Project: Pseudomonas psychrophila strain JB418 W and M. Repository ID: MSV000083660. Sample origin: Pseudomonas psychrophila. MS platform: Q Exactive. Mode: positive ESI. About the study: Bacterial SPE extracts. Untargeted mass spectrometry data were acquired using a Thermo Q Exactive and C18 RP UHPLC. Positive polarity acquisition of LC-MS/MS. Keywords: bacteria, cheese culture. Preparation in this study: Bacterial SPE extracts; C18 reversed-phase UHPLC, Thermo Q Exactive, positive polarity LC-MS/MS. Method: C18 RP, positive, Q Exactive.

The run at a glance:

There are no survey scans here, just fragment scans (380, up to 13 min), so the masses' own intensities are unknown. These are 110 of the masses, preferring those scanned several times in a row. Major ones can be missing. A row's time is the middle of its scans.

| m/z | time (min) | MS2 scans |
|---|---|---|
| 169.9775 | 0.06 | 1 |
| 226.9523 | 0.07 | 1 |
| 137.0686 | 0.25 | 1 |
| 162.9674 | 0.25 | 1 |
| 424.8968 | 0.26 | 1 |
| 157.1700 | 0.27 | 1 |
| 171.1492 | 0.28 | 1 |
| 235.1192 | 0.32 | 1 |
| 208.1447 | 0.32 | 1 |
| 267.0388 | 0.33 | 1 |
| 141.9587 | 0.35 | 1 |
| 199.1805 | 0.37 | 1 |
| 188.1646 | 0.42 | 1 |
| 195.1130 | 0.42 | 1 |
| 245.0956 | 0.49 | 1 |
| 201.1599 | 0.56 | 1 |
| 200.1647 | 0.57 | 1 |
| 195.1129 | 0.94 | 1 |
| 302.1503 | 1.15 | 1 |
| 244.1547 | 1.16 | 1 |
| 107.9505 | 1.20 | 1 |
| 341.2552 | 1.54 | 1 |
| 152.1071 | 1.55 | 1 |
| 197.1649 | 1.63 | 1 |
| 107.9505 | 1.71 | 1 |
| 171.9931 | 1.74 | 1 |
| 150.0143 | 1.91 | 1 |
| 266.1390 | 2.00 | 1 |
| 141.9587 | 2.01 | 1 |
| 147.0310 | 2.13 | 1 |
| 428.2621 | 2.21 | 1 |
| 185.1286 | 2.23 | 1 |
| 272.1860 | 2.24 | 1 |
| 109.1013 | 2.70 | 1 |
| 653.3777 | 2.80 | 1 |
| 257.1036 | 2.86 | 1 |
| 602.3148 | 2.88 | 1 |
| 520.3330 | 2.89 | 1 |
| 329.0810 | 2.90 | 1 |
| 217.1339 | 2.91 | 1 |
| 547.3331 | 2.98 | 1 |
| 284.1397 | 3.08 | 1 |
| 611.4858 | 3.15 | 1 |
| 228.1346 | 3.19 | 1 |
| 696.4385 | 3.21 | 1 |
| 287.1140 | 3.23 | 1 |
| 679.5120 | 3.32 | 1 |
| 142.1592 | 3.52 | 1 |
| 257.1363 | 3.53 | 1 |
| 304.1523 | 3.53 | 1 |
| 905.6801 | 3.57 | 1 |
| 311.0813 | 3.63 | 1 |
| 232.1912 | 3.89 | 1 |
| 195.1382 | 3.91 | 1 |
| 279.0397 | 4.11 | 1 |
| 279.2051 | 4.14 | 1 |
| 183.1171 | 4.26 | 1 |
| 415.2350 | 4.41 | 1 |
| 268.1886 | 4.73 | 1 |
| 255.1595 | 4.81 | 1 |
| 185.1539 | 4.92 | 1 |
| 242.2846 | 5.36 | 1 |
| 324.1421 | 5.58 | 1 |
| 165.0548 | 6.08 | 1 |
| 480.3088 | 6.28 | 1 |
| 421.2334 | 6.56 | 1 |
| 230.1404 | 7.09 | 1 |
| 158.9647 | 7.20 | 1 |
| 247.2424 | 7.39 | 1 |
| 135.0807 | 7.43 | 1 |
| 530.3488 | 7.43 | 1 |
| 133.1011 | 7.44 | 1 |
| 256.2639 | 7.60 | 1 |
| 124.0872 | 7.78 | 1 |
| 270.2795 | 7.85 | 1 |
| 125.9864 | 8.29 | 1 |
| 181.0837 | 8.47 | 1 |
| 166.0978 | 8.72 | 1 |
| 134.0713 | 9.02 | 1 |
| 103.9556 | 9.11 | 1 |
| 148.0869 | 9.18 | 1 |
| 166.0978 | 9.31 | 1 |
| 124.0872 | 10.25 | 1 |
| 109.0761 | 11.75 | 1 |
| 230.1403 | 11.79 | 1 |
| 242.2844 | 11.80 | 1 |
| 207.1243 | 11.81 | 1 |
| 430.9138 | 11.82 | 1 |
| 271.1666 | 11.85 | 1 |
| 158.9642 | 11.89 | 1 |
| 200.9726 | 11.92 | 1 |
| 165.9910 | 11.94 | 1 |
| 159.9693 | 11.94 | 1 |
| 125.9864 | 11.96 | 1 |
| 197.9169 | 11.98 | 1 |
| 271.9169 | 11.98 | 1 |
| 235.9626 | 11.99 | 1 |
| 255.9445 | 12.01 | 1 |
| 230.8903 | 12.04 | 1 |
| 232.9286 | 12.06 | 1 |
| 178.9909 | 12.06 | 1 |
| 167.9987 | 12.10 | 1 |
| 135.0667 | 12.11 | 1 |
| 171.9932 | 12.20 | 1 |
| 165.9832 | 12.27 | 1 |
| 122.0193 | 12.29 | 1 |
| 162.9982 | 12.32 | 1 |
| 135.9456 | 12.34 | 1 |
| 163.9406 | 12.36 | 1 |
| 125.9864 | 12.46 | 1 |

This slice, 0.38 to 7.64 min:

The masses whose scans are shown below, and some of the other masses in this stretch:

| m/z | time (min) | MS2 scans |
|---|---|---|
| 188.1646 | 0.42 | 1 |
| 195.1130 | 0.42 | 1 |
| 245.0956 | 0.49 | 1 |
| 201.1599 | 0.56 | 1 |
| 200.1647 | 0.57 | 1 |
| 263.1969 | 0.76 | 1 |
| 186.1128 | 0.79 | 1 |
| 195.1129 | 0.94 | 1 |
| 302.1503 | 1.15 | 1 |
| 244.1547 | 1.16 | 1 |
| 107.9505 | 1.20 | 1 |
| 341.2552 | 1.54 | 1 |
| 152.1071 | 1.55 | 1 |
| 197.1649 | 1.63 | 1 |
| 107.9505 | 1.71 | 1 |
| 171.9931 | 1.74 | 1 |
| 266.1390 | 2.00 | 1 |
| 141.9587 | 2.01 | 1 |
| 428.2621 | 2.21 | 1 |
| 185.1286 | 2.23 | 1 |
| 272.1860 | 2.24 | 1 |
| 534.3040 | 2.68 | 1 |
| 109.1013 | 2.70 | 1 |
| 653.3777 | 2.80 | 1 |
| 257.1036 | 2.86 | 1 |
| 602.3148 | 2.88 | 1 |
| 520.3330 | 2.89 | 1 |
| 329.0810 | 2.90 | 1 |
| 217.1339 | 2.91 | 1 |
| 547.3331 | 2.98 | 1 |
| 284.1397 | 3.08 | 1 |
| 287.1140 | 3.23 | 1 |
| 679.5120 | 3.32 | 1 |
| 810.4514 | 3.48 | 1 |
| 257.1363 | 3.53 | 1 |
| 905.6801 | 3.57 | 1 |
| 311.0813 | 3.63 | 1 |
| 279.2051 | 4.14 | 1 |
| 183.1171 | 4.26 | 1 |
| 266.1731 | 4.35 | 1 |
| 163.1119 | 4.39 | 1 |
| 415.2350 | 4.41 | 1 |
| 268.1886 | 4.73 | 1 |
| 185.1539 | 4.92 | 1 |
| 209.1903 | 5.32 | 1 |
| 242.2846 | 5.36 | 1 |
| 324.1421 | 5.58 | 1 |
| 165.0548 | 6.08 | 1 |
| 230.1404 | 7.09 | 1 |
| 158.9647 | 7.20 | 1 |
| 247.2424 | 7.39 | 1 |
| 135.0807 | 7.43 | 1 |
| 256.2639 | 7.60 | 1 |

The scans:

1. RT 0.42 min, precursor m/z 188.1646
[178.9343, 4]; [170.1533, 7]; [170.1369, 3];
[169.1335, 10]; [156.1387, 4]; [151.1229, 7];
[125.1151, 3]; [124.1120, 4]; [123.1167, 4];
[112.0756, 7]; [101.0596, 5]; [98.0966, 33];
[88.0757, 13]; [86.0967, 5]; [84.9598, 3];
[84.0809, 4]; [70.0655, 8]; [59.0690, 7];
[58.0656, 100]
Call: Ion formula C10H22NO2+; adduct and structure open. Confidence 0.98.
Peaks: m/z 58.0656 C3H8N+ loss of C7H14O2 | m/z 70.0655 C4H8N+ loss of C6H14O2 | m/z 84.0809 C5H10N+ loss of C5H12O2 | m/z 86.0967 C5H12N+ loss of C5H10O2 | m/z 88.0757 C4H10NO+ loss of C6H12O | m/z 98.0966 C6H12N+ loss of C4H10O2 | m/z 101.0596 C5H9O2+ loss of C5H13N | m/z 170.1533 C10H20NO+ loss of H2O

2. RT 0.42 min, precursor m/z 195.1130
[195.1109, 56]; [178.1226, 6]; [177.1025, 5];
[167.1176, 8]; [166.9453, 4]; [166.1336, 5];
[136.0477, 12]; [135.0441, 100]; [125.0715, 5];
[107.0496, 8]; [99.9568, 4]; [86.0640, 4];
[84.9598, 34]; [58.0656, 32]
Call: Ion C10H15N2O2+, likely [M+H]+ of C10H14N2O2; structure open. Confidence 0.94.
Peaks: m/z 58.0656 C3H8N+ loss of C7H7NO2 | m/z 107.0496 C7H7O+ loss of C3H8N2O | m/z 125.0715 C6H9N2O+ loss of C4H6O | m/z 135.0441 C8H7O2+ loss of C2H8N2 | m/z 167.1176 C9H15N2O+ loss of CO | m/z 177.1025 C10H13N2O+ loss of H2O | m/z 195.1109 precursor

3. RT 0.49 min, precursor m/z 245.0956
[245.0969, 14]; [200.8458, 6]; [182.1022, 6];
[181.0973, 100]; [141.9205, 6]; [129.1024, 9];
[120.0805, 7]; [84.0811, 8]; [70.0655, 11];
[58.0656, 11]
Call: Ion C10H17N2O3S+, likely [M+H]+ of C10H16N2O3S; structure open. Confidence 0.74. Likely class: Carboxylic acids and derivatives.
Structure candidates for C10H16N2O3S [M+H]+, most likely first: Cyclo(L-Pro-OMet), C[S+]([O-])CCC1NC(=O)C2CCCN2C1=O: 22% | something else: 78%
Peaks: m/z 58.0656 C3H8N+ loss of C7H9NO3S | m/z 70.0655 C4H8N+ loss of C6H9NO3S | m/z 84.0811 C5H10N+ loss of C5H7NO3S | m/z 120.0805 C8H10N+ loss of C2H7NO3S | m/z 129.1024 C6H13N2O+ loss of C4H4O2S | m/z 181.0973 C9H13N2O2+ loss of CH4OS | m/z 245.0969 precursor

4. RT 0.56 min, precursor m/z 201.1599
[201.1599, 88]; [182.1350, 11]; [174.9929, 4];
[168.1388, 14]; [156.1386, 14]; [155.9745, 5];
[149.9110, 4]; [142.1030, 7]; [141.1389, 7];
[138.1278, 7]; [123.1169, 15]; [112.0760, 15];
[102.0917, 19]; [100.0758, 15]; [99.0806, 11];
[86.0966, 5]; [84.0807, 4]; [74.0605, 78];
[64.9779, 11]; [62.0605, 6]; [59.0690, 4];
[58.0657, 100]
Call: Ion formula C10H21N2O2+; adduct and structure open. Confidence 0.97.
Structure candidates for C10H20N2O2 [M+H]+, most likely first: N-(1-hydroxy-2,2,5,5-tetramethylpyrrolidin-3-yl)acetamide, CC(=O)NC1CC(C)(C)N(O)C1(C)C: 14% | N-(1-hydroxy-2,2,6,6-tetramethylpiperidin-4-yl)formamide, CC1(C)CC(NC=O)CC(C)(C)N1O: 12% | something else: 74%
Peaks: m/z 58.0657 C3H8N+ loss of C7H13NO2 | m/z 62.0605 C2H8NO+ loss of C8H13NO | m/z 74.0605 C3H8NO+ loss of C7H13NO | m/z 84.0807 C5H10N+ loss of C5H11NO2 | m/z 86.0966 C5H12N+ loss of C5H9NO2 | m/z 99.0806 C6H11O+ loss of C4H10N2O | m/z 100.0758 C5H10NO+ loss of C5H11NO | m/z 102.0917 C5H12NO+ loss of C5H9NO | m/z 112.0760 C6H10NO+ loss of C4H11NO | m/z 123.1169 C9H15+ loss of CH6N2O2 | m/z 138.1278 C9H16N+ loss of CH5NO2 | m/z 141.1389 C8H17N2+ loss of C2H4O2 | m/z 156.1386 C9H18NO+ loss of CH3NO | m/z 201.1599 precursor

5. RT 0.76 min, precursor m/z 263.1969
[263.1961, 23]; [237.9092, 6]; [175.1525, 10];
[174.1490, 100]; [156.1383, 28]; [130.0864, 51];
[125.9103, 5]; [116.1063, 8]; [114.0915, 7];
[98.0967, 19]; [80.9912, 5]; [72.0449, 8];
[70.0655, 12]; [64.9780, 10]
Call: Ion C12H27N2O4+, likely [M+H]+ of C12H26N2O4; structure open. Confidence 0.96.
Peaks: m/z 70.0655 C4H8N+ loss of C8H19NO4 | m/z 72.0449 C3H6NO+ loss of C9H21NO3 | m/z 98.0967 C6H12N+ loss of C6H15NO4 | m/z 114.0915 C6H12NO+ loss of C6H15NO3 | m/z 116.1063 C6H14NO+ loss of C6H13NO3 | m/z 130.0864 C6H12NO2+ loss of C6H15NO2 | m/z 156.1383 C9H18NO+ loss of C3H9NO3 | m/z 174.1490 C9H20NO2+ loss of C3H7NO2 | m/z 263.1961 precursor

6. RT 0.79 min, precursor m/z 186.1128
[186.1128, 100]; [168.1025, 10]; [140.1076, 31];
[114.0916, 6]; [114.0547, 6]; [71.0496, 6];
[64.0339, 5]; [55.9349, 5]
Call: Ion C9H16NO3+, likely [M+H]+ of C9H15NO3; structure open. Confidence 0.94.
Structure candidates for C9H15NO3 [M+H]+, most likely first: 5-oxo-5-pyrrolidin-1-ylpentanoic acid, O=C(O)CCCC(=O)N1CCCC1: 9% | 2-Hepteneoylglycine, CCCCC=CC(=O)C(N)C(=O)O: 4% | something else: 87%
Peaks: m/z 71.0496 C4H7O+ loss of C5H9NO2 | m/z 114.0547 C5H8NO2+ loss of C4H8O | m/z 114.0916 C6H12NO+ loss of C3H4O2 | m/z 140.1076 C8H14NO+ loss of CH2O2 | m/z 168.1025 C9H14NO2+ loss of H2O | m/z 186.1128 precursor

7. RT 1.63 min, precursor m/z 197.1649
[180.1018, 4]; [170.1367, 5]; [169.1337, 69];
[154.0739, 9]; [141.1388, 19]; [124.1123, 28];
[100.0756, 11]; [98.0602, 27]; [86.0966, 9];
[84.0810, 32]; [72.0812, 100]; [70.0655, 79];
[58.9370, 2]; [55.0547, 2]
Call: Ion formula C11H21N2O+; adduct and structure open. Confidence 0.98.
Peaks: m/z 70.0655 C4H8N+ loss of C7H13NO | m/z 72.0812 C4H10N+ loss of C7H11NO | m/z 84.0810 C5H10N+ loss of C6H11NO | m/z 86.0966 C5H12N+ loss of C6H9NO | m/z 98.0602 C5H8NO+ loss of C6H13N | m/z 100.0756 C5H10NO+ loss of C6H11N | m/z 124.1123 C8H14N+ loss of C3H7NO | m/z 141.1388 C8H17N2+ loss of C3H4O | m/z 169.1337 C9H17N2O+ loss of C2H4

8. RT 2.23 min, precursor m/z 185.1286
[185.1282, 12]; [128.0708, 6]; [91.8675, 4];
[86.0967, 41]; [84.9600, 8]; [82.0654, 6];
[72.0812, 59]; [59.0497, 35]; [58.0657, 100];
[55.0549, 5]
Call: Ion formula C9H17N2O2+; adduct and structure open. Confidence 0.99.
Peaks: m/z 55.0549 C4H7+ loss of C5H10N2O2 | m/z 58.0657 C3H8N+ loss of C6H9NO2 | m/z 59.0497 C3H7O+ loss of C6H10N2O | m/z 72.0812 C4H10N+ loss of C5H7NO2 | m/z 82.0654 C5H8N+ loss of C4H9NO2 | m/z 86.0967 C5H12N+ loss of C4H5NO2 | m/z 128.0708 C6H10NO2+ loss of C3H7N | m/z 185.1282 precursor

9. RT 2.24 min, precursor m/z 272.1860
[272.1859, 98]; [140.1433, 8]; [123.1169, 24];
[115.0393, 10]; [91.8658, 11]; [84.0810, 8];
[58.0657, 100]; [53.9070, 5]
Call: Ion C14H26NO4+, likely [M+H]+ of C14H25NO4; structure open. Confidence 0.97. Likely class: Fatty Acyls.
Structure candidates for C14H25NO4 [M+H]+, most likely first: COC(=O)CCC(=O)OC1CC(C)(C)NC(C)(C)C1: 25% | CC1(C)CC(OC(=O)CCCC(=O)O)CC(C)(C)N1: 23% | CC(CC(=O)OC1CC(C)(C)NC(C)(C)C1)C(=O)O: 4% | something else: 48%
Peaks: m/z 58.0657 C3H8N+ | m/z 84.0810 C5H10N+ loss of C9H16O4 | m/z 115.0393 C5H7O3+ loss of C9H19NO | m/z 123.1169 C9H15+ loss of C5H11NO4 | m/z 140.1433 C9H18N+ loss of C5H8O4 | m/z 272.1859 precursor

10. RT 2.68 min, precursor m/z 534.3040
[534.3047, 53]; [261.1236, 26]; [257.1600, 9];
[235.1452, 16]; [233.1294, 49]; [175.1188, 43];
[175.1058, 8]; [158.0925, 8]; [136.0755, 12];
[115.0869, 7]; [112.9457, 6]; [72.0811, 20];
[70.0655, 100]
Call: Ion formula C25H40N7O6+; adduct and structure open. Confidence 0.99. Likely class: Polypeptides.
Peaks: m/z 70.0655 C4H8N+ | m/z 72.0811 C4H10N+ | m/z 115.0869 C5H11N2O+ | m/z 136.0755 C8H10NO+ | m/z 158.0925 C6H12N3O2+ | m/z 175.1188 C6H15N4O2+ | m/z 233.1294 C13H17N2O2+ | m/z 235.1452 C13H19N2O2+ | m/z 261.1236 C14H17N2O3+ | m/z 534.3047 precursor

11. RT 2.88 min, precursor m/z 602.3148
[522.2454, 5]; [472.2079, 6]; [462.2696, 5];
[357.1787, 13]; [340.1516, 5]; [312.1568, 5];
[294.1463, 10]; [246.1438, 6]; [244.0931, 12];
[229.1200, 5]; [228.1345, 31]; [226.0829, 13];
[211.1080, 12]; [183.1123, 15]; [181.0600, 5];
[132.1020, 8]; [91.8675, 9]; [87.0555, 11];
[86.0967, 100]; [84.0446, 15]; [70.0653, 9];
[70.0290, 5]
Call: Ion C25H44N7O10+, likely [M+H]+ of C25H43N7O10; structure open. Confidence 0.96.
Peaks: m/z 70.0290 C3H4NO+ | m/z 70.0653 C4H8N+ | m/z 84.0446 C4H6NO+ | m/z 86.0967 C5H12N+ | m/z 87.0555 C3H7N2O+ | m/z 132.1020 C6H14NO2+ | m/z 183.1123 C9H15N2O2+ | m/z 211.1080 C10H15N2O3+ | m/z 228.1345 C10H18N3O3+ | m/z 229.1200 C11H13N6+ | m/z 244.0931 C9H14N3O5+ | m/z 294.1463 C15H16N7+ | m/z 340.1516 C15H22N3O6+ | m/z 357.1787 C17H27NO7+•

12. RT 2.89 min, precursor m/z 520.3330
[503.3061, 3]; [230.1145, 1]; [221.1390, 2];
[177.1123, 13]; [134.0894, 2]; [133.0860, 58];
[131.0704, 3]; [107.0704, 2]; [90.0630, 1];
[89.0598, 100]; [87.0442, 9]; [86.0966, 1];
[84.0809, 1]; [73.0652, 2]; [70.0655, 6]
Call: Ion formula C22H50NO12+; adduct and structure open. Confidence 0.98. Likely class: Organooxygen compounds.
Peaks: m/z 87.0442 C4H7O2+ | m/z 89.0598 C4H9O2+ | m/z 133.0860 C6H13O3+ | m/z 177.1123 C8H17O4+

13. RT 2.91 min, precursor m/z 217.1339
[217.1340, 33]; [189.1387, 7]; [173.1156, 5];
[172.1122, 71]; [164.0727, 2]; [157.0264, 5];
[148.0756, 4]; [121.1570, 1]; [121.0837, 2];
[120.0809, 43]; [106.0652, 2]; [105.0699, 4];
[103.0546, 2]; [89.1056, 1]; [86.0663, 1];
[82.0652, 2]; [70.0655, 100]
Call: Ion C13H17N2O+, likely [M+H]+ of C13H16N2O; structure open. Confidence 0.75.
Peaks: m/z 70.0655 C4H8N+ loss of C9H9NO | m/z 105.0699 C8H9+ loss of C5H8N2O | m/z 120.0809 C8H10N+ loss of C5H7NO | m/z 148.0756 C9H10NO+ loss of C4H7N | m/z 172.1122 C12H14N+ loss of CH3NO | m/z 189.1387 C12H17N2+ loss of CO | m/z 217.1340 precursor

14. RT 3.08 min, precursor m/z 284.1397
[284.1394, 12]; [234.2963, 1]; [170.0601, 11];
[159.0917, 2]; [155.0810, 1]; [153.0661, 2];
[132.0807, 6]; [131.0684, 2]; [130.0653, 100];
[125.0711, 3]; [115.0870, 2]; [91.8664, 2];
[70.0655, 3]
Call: [M+H]+, C16H17N3O2, O=C1NC(Cc2c[nH]c3ccccc23)C(=O)N2CCCC12, cyclo(L-Trp-L-Pro) [level 2].
Peaks: m/z 115.0870 C5H11N2O+ loss of C11H7NO | m/z 125.0711 C6H9N2O+ loss of C10H9NO | m/z 130.0653 C9H8N+ indolylmethyl (quinolinium) | m/z 132.0807 C9H10N+ (*Cc1c[nH]c2ccccc12) | m/z 153.0661 C7H9N2O2+ (*C1NC(=O)C2CCCN2C1=O) | m/z 155.0810 C7H11N2O2+ (*C1NC(=O)C2CCCN2C1=O) | m/z 159.0917 C10H11N2+ tryptophan immonium | m/z 170.0601 C11H8NO+ loss of C5H10N2O | m/z 284.1394 precursor

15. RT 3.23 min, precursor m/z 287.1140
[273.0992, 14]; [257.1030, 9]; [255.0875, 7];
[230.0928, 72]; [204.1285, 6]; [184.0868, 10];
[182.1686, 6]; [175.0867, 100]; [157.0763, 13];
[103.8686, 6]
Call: Ion C14H15N4O3+, likely [M+H]+ of C14H14N4O3; structure open. Confidence 0.95. Likely class: Pteridines and derivatives.
Structure candidates for C14H14N4O3 [M+H]+, most likely first: 10-(methoxymethyl)-7,8-dimethylbenzo[g]pteridine-2,4-dione, COCn1c2nc(=O)[nH]c(=O)c-2nc2cc(C)c(C)cc21: 32% | 10-(2-hydroxyethyl)-7,8-dimethylbenzo[g]pteridine-2,4-dione, Cc1cc2nc3c(=O)[nH]c(=O)nc-3n(CCO)c2cc1C: 8% | COCn1c(=O)nc(O)c2nc3cc(C)c(C)cc3nc21 (in silico): 4% | Cc1cc2c(cc1C)[n+]([O-])c1c(=O)n(C)c(=O)nc-1n2C: 3% | something else: 53%
Peaks: m/z 157.0763 C10H9N2+ loss of C4H6N2O3 | m/z 175.0867 C10H11N2O+ loss of C4H4N2O2 | m/z 184.0868 C11H10N3+ loss of C3H5NO3 | m/z 230.0928 C12H12N3O2+ loss of C2H3NO | m/z 255.0875 C13H11N4O2+ loss of CH4O | m/z 257.1030 C13H13N4O2+ loss of CH2O | m/z 273.0992 C13H13N4O3+ loss of CH2

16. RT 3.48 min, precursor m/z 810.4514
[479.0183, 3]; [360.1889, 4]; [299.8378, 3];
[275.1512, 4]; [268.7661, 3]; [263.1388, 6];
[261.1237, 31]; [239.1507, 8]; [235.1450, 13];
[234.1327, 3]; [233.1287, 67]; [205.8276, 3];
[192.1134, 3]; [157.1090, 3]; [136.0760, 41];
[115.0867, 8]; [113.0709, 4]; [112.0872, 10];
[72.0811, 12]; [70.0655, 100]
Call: Ion C40H60N9O9+, likely [M+H]+ of C40H59N9O9; structure open. Confidence 0.93. Likely class: Polypeptides.
Structure candidates for C40H59N9O9 [M+H]+, most likely first: CC(C)CC(NC(=O)C(Cc1ccc(O)cc1)NC(=O)C(CCCN=C(N)N)NC(=O)C(NC(=O)C(Cc1ccc(O)cc1)NC(=O)C1CCCN1)C(C)C)C(=O)O: 10% | something else: 90%
Peaks: m/z 70.0655 C4H8N+ | m/z 72.0811 C4H10N+ | m/z 112.0872 C5H10N3+ | m/z 115.0867 C5H11N2O+ | m/z 136.0760 C8H10NO+ | m/z 233.1287 C13H17N2O2+ | m/z 235.1450 C13H19N2O2+ | m/z 239.1507 C11H19N4O2+ | m/z 261.1237 C14H17N2O3+ | m/z 263.1388 C14H19N2O3+ | m/z 275.1512 C14H19N4O2+

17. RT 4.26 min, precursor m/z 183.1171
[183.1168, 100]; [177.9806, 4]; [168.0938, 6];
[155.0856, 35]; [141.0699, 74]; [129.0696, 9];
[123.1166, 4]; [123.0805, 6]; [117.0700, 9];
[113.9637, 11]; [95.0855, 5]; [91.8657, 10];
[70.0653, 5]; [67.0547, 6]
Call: Ion formula C14H15+; adduct and structure open. Confidence 1.00.
Peaks: m/z 67.0547 C5H7+ loss of C9H8 | m/z 95.0855 C7H11+ loss of C7H4 | m/z 117.0700 C9H9+ loss of C5H6 | m/z 129.0696 C10H9+ loss of C4H6 | m/z 141.0699 C11H9+ loss of C3H6 | m/z 155.0856 C12H11+ loss of C2H4 | m/z 183.1168 precursor

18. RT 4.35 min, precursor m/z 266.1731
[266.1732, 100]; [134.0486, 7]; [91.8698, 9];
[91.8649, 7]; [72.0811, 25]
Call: Ion C13H25NNaO3+, likely [M+Na]+ of C13H25NO3; structure open. Confidence 0.92. Likely class: Fatty Acyls. This ion alone may not settle the call.
Peaks: m/z 72.0811 C4H10N+ loss of C9H15NaO3 | m/z 266.1732 precursor

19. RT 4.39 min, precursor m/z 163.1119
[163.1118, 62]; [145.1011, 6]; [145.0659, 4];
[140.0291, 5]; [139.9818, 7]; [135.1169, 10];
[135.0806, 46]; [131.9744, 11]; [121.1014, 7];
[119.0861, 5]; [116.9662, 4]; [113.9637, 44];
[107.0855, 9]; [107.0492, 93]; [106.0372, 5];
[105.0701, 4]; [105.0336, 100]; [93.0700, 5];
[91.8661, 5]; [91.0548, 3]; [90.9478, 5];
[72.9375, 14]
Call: Ion formula C11H15O+; adduct and structure open. Confidence 1.00.
Peaks: m/z 93.0700 C7H9+ loss of C4H6O | m/z 105.0336 C7H5O+ loss of C4H10 | m/z 107.0492 C7H7O+ loss of C4H8 | m/z 107.0855 C8H11+ loss of C3H4O | m/z 119.0861 C9H11+ loss of C2H4O | m/z 121.1014 C9H13+ loss of C2H2O | m/z 135.0806 C9H11O+ loss of C2H4 | m/z 135.1169 C10H15+ loss of CO | m/z 145.1011 C11H13+ loss of H2O | m/z 163.1118 precursor

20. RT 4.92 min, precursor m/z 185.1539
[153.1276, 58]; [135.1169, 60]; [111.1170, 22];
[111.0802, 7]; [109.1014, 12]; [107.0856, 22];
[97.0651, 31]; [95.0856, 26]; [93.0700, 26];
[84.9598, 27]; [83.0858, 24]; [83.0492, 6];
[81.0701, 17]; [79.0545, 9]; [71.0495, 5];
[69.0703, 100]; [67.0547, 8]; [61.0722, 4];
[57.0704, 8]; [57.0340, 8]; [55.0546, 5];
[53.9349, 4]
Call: Ion formula C11H21O2+; adduct and structure open. Confidence 1.00.
Peaks: m/z 55.0546 C4H7+ loss of C7H14O2 | m/z 57.0340 C3H5O+ loss of C8H16O | m/z 57.0704 C4H9+ loss of C7H12O2 | m/z 67.0547 C5H7+ loss of C6H14O2 | m/z 69.0703 C5H9+ loss of C6H12O2 | m/z 71.0495 C4H7O+ loss of C7H14O | m/z 79.0545 C6H7+ | m/z 81.0701 C6H9+ loss of C5H12O2 | m/z 83.0492 C5H7O+ loss of C6H14O | m/z 83.0858 C6H11+ loss of C5H10O2 | m/z 93.0700 C7H9+ | m/z 95.0856 C7H11+ loss of C4H10O2 | m/z 97.0651 C6H9O+ loss of C5H12O | m/z 107.0856 C8H11+ | m/z 109.1014 C8H13+ loss of C3H8O2 | m/z 111.0802 C7H11O+ loss of C4H10O | m/z 111.1170 C8H15+ loss of C3H6O2 | m/z 135.1169 C10H15+ | m/z 153.1276 C10H17O+ loss of CH4O

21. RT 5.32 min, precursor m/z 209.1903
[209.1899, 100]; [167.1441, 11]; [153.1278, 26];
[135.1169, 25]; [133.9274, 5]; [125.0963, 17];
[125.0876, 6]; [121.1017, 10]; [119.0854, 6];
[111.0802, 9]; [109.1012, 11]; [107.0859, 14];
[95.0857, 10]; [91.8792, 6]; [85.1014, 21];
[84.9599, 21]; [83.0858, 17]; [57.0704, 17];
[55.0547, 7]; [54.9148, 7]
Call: Ion formula C14H25O+; adduct and structure open. Confidence 1.00.
Peaks: m/z 55.0547 C4H7+ loss of C10H18O | m/z 57.0704 C4H9+ loss of C10H16O | m/z 83.0858 C6H11+ loss of C8H14O | m/z 85.1014 C6H13+ loss of C8H12O | m/z 95.0857 C7H11+ loss of C7H14O | m/z 107.0859 C8H11+ loss of C6H14O | m/z 109.1012 C8H13+ loss of C6H12O | m/z 111.0802 C7H11O+ loss of C7H14 | m/z 121.1017 C9H13+ loss of C5H12O | m/z 125.0963 C8H13O+ loss of C6H12 | m/z 135.1169 C10H15+ loss of C4H10O | m/z 153.1278 C10H17O+ loss of C4H8 | m/z 167.1441 C11H19O+ loss of C3H6 | m/z 209.1899 precursor

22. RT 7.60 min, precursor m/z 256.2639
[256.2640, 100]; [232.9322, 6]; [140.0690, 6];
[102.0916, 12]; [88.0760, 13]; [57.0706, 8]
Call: Ion C16H34NO+, likely [M+H]+ of C16H33NO; structure open. Confidence 0.91.
Structure candidates for C16H33NO [M+H]+, most likely first: 4-Dodecylmorpholine, CCCCCCCCCCCCN1CCOCC1: 35% | Palmitamide, CCCCCCCCCCCCCCCC(N)=O: 12% | something else: 53%
Peaks: m/z 57.0706 C4H9+ loss of C12H25NO | m/z 88.0760 C4H10NO+ loss of C12H24 | m/z 102.0916 C5H12NO+ loss of C11H22 | m/z 256.2640 precursor

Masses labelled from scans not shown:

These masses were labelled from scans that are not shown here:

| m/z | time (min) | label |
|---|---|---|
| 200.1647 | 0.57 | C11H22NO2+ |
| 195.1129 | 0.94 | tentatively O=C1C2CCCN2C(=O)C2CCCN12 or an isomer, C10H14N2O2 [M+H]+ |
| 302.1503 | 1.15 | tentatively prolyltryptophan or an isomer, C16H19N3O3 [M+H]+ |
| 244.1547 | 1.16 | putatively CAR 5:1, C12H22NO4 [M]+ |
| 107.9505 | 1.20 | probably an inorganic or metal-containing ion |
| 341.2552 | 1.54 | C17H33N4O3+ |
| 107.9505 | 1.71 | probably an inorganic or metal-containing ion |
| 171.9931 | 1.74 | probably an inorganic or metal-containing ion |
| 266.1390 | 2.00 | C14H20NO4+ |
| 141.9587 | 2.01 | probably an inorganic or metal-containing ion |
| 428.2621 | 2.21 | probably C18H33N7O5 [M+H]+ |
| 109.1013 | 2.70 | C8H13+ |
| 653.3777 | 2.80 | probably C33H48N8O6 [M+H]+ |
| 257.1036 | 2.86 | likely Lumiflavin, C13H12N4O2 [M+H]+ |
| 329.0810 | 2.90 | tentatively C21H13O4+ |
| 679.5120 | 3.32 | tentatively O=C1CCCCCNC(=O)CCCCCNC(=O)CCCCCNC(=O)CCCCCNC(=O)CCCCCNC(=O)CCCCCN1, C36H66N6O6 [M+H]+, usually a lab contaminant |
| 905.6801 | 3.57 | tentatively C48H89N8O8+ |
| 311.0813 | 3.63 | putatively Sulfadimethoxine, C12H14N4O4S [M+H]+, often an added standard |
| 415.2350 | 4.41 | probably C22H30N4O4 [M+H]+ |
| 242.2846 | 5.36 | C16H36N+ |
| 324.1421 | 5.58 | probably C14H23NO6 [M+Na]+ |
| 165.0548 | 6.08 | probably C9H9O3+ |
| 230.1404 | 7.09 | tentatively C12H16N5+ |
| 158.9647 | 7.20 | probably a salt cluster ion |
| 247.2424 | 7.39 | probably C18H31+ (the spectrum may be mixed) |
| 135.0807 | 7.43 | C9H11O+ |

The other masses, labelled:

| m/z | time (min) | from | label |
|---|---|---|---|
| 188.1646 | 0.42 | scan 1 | C10H22NO2+ |
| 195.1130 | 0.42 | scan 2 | probably C10H14N2O2 [M+H]+ |
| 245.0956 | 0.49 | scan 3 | probably C10H16N2O3S [M+H]+ |
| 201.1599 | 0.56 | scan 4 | C10H21N2O2+ |
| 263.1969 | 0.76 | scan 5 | probably C12H26N2O4 [M+H]+ |
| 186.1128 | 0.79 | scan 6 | probably C9H15NO3 [M+H]+ |
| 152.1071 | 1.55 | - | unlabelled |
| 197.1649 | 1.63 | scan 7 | C11H21N2O+ |
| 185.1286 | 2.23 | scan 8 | C9H17N2O2+ |
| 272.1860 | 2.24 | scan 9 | probably C14H25NO4 [M+H]+ |
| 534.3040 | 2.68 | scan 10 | C25H40N7O6+ |
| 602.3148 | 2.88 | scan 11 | probably C25H43N7O10 [M+H]+ |
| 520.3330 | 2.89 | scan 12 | C22H50NO12+, in a PEG-type series, so probably a contaminant |
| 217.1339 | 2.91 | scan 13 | probably C13H16N2O [M+H]+ |
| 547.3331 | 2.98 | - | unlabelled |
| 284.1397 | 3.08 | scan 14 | putatively cyclo(L-Trp-L-Pro), C16H17N3O2 [M+H]+ |
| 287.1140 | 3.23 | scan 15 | probably C14H14N4O3 [M+H]+ |
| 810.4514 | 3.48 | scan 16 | probably C40H59N9O9 [M+H]+ |
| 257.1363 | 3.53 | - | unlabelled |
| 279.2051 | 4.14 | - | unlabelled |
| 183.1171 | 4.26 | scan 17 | C14H15+ |
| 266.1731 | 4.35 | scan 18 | probably C13H25NO3 [M+Na]+ |
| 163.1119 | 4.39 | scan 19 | C11H15O+ |
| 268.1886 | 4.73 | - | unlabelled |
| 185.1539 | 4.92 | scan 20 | C11H21O2+ |
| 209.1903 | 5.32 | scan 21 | C14H25O+ |
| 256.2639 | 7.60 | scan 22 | probably C16H33NO [M+H]+ |